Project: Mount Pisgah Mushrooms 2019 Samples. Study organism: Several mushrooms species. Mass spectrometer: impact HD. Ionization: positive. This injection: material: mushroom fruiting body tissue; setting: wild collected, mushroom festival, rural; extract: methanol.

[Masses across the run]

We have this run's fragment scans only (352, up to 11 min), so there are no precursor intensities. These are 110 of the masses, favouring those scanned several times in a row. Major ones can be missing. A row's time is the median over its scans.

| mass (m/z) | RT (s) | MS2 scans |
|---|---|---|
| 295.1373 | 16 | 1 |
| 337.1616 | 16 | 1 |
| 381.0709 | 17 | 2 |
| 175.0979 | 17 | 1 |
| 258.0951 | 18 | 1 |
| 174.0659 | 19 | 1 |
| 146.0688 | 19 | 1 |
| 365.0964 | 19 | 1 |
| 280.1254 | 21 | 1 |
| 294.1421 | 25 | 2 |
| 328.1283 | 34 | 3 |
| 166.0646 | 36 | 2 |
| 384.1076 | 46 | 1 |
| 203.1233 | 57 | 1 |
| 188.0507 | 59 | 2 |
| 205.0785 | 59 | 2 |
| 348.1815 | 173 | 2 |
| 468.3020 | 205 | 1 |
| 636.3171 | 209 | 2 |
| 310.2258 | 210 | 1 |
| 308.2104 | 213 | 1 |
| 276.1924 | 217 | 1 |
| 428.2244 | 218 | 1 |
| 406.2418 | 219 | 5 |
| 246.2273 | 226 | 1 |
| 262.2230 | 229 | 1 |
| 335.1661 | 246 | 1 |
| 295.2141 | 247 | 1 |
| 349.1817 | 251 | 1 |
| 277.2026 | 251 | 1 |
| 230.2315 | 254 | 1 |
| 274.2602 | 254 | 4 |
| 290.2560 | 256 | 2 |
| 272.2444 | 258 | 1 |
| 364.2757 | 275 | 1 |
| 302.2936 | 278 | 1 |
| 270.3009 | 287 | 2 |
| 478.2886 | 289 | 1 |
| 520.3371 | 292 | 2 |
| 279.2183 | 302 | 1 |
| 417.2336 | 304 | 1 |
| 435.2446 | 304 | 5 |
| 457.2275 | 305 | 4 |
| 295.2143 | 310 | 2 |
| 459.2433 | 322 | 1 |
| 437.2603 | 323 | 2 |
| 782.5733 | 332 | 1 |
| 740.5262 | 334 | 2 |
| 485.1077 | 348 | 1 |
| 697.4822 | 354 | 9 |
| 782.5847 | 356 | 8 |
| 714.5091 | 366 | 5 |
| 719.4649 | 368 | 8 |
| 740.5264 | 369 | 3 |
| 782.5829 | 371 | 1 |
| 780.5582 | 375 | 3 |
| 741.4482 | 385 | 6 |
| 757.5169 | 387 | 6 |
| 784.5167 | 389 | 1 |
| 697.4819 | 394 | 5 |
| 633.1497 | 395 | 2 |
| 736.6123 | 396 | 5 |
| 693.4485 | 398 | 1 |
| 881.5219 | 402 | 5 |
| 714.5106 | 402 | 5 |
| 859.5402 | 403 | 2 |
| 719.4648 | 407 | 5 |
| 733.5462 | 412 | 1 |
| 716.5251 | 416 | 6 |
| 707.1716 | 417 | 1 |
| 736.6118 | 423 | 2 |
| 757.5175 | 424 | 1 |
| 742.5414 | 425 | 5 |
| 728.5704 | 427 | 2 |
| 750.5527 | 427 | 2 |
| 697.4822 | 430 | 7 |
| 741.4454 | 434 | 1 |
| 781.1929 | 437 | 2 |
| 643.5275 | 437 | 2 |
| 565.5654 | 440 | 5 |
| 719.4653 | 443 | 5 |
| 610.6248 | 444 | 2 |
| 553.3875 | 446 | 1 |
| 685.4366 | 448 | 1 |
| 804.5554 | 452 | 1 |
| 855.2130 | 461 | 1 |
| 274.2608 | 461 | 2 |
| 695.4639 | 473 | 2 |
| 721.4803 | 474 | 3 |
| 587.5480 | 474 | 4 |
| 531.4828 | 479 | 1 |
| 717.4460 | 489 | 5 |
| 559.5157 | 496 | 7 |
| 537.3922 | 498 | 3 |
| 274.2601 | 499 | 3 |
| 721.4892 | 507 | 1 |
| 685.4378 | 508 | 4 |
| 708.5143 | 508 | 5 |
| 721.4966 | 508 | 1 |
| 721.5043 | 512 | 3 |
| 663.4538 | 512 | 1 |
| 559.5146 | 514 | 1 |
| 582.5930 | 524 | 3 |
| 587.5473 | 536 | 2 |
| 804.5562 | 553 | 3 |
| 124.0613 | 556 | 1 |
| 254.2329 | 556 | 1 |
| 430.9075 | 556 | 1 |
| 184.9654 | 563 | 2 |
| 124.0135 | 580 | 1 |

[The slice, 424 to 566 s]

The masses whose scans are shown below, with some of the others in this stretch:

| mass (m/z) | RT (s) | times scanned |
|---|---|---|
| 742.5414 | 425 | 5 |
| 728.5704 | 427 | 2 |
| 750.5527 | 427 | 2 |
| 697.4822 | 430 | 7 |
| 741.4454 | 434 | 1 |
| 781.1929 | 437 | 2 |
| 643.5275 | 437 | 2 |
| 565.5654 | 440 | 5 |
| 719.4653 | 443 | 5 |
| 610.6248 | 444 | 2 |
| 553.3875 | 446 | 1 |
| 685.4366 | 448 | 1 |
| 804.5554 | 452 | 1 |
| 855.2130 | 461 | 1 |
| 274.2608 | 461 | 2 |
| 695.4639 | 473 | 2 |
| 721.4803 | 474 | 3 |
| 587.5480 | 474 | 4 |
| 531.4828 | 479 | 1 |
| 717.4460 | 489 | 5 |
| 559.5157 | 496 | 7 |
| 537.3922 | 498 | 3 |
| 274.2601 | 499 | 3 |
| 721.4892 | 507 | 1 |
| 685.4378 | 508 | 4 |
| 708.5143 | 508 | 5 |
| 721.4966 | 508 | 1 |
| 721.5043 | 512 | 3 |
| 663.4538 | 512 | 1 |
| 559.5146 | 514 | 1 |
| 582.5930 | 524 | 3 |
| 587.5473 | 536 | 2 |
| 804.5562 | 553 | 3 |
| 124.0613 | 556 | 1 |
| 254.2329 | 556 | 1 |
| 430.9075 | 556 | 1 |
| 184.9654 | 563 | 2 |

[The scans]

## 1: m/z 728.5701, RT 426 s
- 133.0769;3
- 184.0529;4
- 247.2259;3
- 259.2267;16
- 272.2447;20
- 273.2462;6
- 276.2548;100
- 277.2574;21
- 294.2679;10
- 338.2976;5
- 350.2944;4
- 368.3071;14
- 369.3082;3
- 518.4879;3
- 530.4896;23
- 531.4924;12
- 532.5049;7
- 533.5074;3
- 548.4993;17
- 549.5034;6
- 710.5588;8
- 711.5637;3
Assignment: Probably HexCer 35:2;O3, C41H77NO9, as [M+H]+. This scan alone may not settle the call.
Fragment ions: 259.2267: C15H31O3+; 276.2548: C15H34NO3+; 368.3071: C26H40O+•; 531.4924: C39H63+; 710.5588: C41H76NO8+ loss of H2O

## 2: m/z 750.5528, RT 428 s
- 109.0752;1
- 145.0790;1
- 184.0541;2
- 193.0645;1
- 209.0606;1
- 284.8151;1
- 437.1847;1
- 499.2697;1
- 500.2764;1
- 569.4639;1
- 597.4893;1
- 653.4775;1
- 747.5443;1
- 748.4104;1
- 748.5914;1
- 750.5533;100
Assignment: Appears at about the same time as scan 1, and the two masses fit one molecule, C41H77NO9, as [M+H]+ there and [M+Na]+ here. From this scan alone: Best ion formula, uncertain: C43H76NO9+. This scan alone may not settle the call.

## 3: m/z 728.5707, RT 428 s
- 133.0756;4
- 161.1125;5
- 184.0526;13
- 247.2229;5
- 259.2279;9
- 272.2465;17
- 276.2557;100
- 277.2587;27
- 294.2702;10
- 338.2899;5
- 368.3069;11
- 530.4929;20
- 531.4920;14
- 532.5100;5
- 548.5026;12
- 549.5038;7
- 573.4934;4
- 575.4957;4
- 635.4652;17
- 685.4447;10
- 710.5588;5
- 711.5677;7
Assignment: Best ion formula, uncertain: C41H78NO9+. This scan alone may not settle the call.

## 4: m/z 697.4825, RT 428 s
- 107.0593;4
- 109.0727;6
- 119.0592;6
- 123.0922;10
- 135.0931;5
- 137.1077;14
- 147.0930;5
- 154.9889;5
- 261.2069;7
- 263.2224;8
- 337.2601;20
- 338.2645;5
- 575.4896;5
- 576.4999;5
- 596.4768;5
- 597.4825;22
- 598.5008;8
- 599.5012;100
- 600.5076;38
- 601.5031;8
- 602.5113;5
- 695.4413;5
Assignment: Likely formula C39H69O8P ([M+H]+, ion C39H70O8P+).

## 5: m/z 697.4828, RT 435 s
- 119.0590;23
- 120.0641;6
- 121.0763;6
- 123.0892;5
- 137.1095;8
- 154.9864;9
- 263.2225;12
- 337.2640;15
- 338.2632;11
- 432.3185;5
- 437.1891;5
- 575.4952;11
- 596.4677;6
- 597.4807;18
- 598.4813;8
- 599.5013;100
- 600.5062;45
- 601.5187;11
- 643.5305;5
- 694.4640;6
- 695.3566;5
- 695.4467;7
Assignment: Likely formula C39H69O8P ([M+H]+, ion C39H70O8P+).
Fragment ions: 263.2225: C14H31O4+; 599.5013: C39H67O4+ loss of H3PO4; 601.5187: C39H69O4+ loss of HO4P

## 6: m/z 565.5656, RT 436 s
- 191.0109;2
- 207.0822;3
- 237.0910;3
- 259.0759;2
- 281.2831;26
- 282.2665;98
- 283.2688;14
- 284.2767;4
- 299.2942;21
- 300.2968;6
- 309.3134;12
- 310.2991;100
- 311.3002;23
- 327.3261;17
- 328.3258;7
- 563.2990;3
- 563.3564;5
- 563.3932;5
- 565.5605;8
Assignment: Formula candidates: C36H73N2O2+ 0.20.

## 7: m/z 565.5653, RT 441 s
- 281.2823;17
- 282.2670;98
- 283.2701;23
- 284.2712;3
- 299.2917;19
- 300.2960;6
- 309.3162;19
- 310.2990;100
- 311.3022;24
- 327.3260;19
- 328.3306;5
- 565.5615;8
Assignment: Formula candidates: C36H73N2O2+ 0.10.

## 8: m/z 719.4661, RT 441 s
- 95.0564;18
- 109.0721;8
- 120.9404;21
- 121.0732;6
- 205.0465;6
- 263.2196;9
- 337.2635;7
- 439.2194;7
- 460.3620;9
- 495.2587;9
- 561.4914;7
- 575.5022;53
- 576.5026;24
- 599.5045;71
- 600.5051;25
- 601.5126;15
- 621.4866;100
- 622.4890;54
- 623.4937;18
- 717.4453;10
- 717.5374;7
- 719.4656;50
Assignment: Best ion formula, uncertain: C39H69NaO8P+.

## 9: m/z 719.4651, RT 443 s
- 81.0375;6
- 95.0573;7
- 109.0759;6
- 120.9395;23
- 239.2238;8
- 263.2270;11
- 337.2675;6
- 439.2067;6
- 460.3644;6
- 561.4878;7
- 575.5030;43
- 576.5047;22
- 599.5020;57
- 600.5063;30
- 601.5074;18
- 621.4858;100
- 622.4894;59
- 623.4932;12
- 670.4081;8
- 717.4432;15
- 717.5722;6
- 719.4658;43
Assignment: Best ion formula, uncertain: C39H69NaO8P+.
Fragment ions: 599.5020: C37H68NaO4+; 621.4858: C39H66NaO4+ loss of H3PO4; 719.4658: C39H69NaO8P+ (precursor)

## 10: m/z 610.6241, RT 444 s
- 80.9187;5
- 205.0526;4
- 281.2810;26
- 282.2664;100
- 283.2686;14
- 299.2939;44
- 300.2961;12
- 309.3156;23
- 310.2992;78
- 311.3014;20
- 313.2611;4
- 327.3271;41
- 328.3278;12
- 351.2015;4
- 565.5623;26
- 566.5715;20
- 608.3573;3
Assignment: Formula candidates: C38H80N3O2+ 0.22.

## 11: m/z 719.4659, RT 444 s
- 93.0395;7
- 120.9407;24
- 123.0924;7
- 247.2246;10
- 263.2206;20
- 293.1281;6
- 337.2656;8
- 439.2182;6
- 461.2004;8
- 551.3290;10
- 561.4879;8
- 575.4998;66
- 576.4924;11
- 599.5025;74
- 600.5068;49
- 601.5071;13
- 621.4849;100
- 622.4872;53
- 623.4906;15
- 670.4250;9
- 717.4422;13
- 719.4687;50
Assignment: Best ion formula, uncertain: C39H69NaO8P+.
Fragment ions: 263.2206: C14H31O4+; 293.1281: C14H23NaO3P+; 599.5025: C37H68NaO4+; 621.4849: C39H66NaO4+ loss of H3PO4; 719.4687: C39H69NaO8P+ (precursor)

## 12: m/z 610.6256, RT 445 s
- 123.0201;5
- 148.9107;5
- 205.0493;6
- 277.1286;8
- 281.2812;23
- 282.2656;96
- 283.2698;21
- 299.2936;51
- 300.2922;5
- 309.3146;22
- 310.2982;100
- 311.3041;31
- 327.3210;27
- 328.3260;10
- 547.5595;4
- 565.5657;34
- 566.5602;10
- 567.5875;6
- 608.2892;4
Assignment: Precursor loses C2H7N to 565.5657. Formula candidates: C38H80N3O2+ 0.64. If right, neutral C38H79N3O2, [M+H]+. If C38H80N3O2+: assigned ions: 566.5602 C35H72N3O2+, 565.5657 C36H73N2O2+, 309.3146 C21H41O+, 299.2936 C19H39O2+.

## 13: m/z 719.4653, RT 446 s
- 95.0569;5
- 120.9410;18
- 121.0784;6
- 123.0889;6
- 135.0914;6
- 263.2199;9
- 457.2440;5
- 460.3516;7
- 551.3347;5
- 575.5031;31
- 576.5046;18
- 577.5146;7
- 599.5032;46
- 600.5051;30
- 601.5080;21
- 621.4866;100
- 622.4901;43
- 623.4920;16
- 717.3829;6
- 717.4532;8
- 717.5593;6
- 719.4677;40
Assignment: Best ion formula, uncertain: C39H69NaO8P+.
Fragment ions: 599.5032: C37H68NaO4+; 621.4866: C39H66NaO4+ loss of H3PO4; 719.4677: C39H69NaO8P+ (precursor)

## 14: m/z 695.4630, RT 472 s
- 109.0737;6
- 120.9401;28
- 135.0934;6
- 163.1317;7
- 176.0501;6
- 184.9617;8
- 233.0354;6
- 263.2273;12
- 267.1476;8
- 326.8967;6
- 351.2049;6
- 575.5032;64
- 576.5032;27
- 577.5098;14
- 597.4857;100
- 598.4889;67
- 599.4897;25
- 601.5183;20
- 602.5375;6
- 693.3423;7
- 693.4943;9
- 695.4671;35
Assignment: Probably PA 34:2, C37H69O8P, as [M+Na]+.

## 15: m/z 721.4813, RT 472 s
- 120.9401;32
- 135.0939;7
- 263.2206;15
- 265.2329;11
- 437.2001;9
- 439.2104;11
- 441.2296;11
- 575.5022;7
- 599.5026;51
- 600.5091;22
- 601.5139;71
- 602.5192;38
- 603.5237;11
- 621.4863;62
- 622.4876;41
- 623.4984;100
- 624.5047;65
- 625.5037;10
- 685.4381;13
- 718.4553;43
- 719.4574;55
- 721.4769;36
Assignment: Best ion formula, uncertain: C39H71NaO8P+.

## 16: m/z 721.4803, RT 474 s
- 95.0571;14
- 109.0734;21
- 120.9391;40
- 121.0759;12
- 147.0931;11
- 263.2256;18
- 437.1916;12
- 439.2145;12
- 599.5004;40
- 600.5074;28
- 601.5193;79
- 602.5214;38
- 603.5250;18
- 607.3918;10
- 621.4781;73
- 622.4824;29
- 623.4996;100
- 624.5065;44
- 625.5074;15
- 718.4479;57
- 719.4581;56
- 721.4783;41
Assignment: Best ion formula, uncertain: C39H71NaO8P+.

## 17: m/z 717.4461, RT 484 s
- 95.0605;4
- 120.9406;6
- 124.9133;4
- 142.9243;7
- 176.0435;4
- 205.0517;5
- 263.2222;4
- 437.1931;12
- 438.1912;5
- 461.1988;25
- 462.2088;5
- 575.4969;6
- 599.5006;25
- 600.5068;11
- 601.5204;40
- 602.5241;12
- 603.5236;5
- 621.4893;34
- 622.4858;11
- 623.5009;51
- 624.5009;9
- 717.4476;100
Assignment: Best ion formula, uncertain: C39H67NaO8P+. This scan alone may not settle the call. Much of the strong signal is not assigned to this ion.

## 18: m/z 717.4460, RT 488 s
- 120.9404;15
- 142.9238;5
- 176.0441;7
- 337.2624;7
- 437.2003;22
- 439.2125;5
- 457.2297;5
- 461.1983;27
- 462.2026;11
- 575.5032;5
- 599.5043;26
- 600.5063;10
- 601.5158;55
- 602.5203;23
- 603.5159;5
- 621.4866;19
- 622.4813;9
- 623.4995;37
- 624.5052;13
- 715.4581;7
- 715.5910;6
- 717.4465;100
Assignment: Best ion formula, uncertain: C39H67NaO8P+. This scan alone may not settle the call. Much of the strong signal is not assigned to this ion.

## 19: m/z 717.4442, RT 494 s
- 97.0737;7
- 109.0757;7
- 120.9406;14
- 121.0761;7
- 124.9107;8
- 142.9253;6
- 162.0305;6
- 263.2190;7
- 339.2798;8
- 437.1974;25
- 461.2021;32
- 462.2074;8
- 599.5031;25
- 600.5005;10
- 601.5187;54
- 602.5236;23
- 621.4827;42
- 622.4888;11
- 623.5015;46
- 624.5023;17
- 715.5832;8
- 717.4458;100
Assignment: Best ion formula, uncertain: C39H67NaO8P+. This scan alone may not settle the call. Much of the strong signal is not assigned to this ion.

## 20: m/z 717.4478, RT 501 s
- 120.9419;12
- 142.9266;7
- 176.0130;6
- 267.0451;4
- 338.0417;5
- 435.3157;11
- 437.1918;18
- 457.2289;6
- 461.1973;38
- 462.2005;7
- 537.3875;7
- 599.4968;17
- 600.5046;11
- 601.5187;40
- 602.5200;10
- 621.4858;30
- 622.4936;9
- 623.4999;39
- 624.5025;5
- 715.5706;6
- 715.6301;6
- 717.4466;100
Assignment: Best ion formula, uncertain: C39H67NaO8P+. This scan alone may not settle the call. Much of the strong signal is not assigned to this ion.

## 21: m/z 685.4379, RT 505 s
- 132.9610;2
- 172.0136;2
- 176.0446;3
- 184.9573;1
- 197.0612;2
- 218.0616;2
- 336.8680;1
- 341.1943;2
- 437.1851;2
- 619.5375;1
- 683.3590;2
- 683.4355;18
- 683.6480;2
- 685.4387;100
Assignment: Best ion formula, uncertain: C42H63NaO4P+. This ion alone may not settle the call.

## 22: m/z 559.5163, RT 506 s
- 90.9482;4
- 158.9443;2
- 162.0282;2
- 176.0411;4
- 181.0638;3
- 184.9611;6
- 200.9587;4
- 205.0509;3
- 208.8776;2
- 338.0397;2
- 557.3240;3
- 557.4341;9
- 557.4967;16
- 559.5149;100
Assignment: Likely inorganic or metal-containing ion. This scan alone may not settle the call.

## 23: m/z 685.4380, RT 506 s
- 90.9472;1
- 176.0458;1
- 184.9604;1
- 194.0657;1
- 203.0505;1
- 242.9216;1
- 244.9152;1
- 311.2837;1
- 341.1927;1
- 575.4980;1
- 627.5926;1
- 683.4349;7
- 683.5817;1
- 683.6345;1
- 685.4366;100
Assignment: Composition C42H63NaO4P+; not identified further. This ion alone may not settle the call.

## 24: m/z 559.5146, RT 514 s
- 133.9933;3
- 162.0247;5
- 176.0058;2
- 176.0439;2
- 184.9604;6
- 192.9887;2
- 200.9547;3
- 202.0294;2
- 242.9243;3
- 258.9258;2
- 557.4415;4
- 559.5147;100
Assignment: Likely inorganic or metal-containing ion. This scan alone may not settle the call.

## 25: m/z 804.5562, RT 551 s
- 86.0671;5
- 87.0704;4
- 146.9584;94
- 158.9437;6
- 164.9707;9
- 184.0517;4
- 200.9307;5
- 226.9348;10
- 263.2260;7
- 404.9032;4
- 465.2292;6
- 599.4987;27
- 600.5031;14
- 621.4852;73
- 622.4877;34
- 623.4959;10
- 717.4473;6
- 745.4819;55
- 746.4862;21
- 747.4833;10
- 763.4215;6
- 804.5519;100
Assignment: Best ion formula, uncertain: C44H80NNaO8P+. This scan alone may not settle the call.
Fragment ions: 164.9707: C5H3NaO3P+; 599.4987: C37H68NaO4+; 717.4473: C39H67NaO8P+ loss of C5H13N; 745.4819: C41H71NaO8P+ loss of C3H9N; 747.4833: C40H71NNaO8P+•; 804.5519: C44H80NNaO8P+ (precursor)

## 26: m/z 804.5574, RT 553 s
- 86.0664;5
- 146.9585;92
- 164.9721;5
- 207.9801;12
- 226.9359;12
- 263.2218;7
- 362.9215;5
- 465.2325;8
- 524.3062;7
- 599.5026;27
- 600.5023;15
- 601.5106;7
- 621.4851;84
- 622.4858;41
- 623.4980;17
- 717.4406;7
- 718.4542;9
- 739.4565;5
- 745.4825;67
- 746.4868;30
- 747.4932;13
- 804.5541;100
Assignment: Best ion formula, uncertain: C44H80NNaO8P+.
Fragment ions: 164.9721: C5H3NaO3P+; 263.2218: C14H31O4+; 747.4932: C41H73NaO8P+ loss of C3H7N; 804.5541: C44H80NNaO8P+ (precursor)

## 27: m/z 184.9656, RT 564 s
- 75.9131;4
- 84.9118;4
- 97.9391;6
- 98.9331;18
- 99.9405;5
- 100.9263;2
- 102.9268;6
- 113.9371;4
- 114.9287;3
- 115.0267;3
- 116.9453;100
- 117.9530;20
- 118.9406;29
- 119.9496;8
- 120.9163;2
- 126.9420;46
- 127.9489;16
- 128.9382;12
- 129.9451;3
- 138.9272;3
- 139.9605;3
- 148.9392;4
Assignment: Likely inorganic or metal-containing ion.

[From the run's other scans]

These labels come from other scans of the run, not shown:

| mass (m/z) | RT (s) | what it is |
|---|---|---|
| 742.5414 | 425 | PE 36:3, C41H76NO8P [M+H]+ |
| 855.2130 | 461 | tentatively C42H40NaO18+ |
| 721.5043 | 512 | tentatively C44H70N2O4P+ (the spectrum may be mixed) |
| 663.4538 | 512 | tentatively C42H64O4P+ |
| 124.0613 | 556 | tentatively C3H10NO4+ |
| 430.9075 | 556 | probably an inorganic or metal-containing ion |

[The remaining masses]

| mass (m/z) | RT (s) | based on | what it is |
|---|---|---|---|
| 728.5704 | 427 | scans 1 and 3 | likely HexCer 35:2;O3, C41H77NO9 [M+H]+ |
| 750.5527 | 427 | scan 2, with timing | tentatively C43H76NO9+, though it may just be [M+Na]+ of the molecule that gives 728.5704 (likely HexCer 35:2;O3) |
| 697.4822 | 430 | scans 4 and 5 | probably C39H69O8P [M+H]+ |
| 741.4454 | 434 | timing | probably [M+2Na-H]+ of the molecule that gives 697.4822 (C39H69O8P) |
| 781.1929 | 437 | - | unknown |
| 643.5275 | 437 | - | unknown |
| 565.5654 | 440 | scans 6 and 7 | unknown |
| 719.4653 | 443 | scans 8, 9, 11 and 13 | tentatively C39H69NaO8P+ |
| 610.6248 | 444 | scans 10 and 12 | unknown |
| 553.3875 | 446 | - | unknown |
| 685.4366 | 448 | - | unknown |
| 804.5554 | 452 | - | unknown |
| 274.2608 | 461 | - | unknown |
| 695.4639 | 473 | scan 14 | likely PA 34:2, C37H69O8P [M+Na]+ |
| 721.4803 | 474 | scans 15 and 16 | tentatively C39H71NaO8P+ |
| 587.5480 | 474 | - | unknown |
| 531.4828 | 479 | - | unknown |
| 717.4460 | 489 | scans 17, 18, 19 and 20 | tentatively C39H67NaO8P+ (the spectrum may be mixed) |
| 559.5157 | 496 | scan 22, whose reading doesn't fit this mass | unknown |
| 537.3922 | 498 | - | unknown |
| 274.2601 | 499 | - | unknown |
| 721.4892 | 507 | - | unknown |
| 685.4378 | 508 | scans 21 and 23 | tentatively C42H63NaO4P+ |
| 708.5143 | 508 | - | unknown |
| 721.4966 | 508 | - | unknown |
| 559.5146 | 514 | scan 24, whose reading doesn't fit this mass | unknown |
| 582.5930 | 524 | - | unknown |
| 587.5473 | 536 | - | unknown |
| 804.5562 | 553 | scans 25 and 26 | tentatively C44H80NNaO8P+ |
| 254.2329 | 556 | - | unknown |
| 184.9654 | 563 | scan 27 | probably an inorganic or metal-containing ion |

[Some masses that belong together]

- At 430 s, 2 masses probably come from one molecule, C39H69O8P: 697.4822 [M+H]+ and 741.4454 [M+2Na-H]+.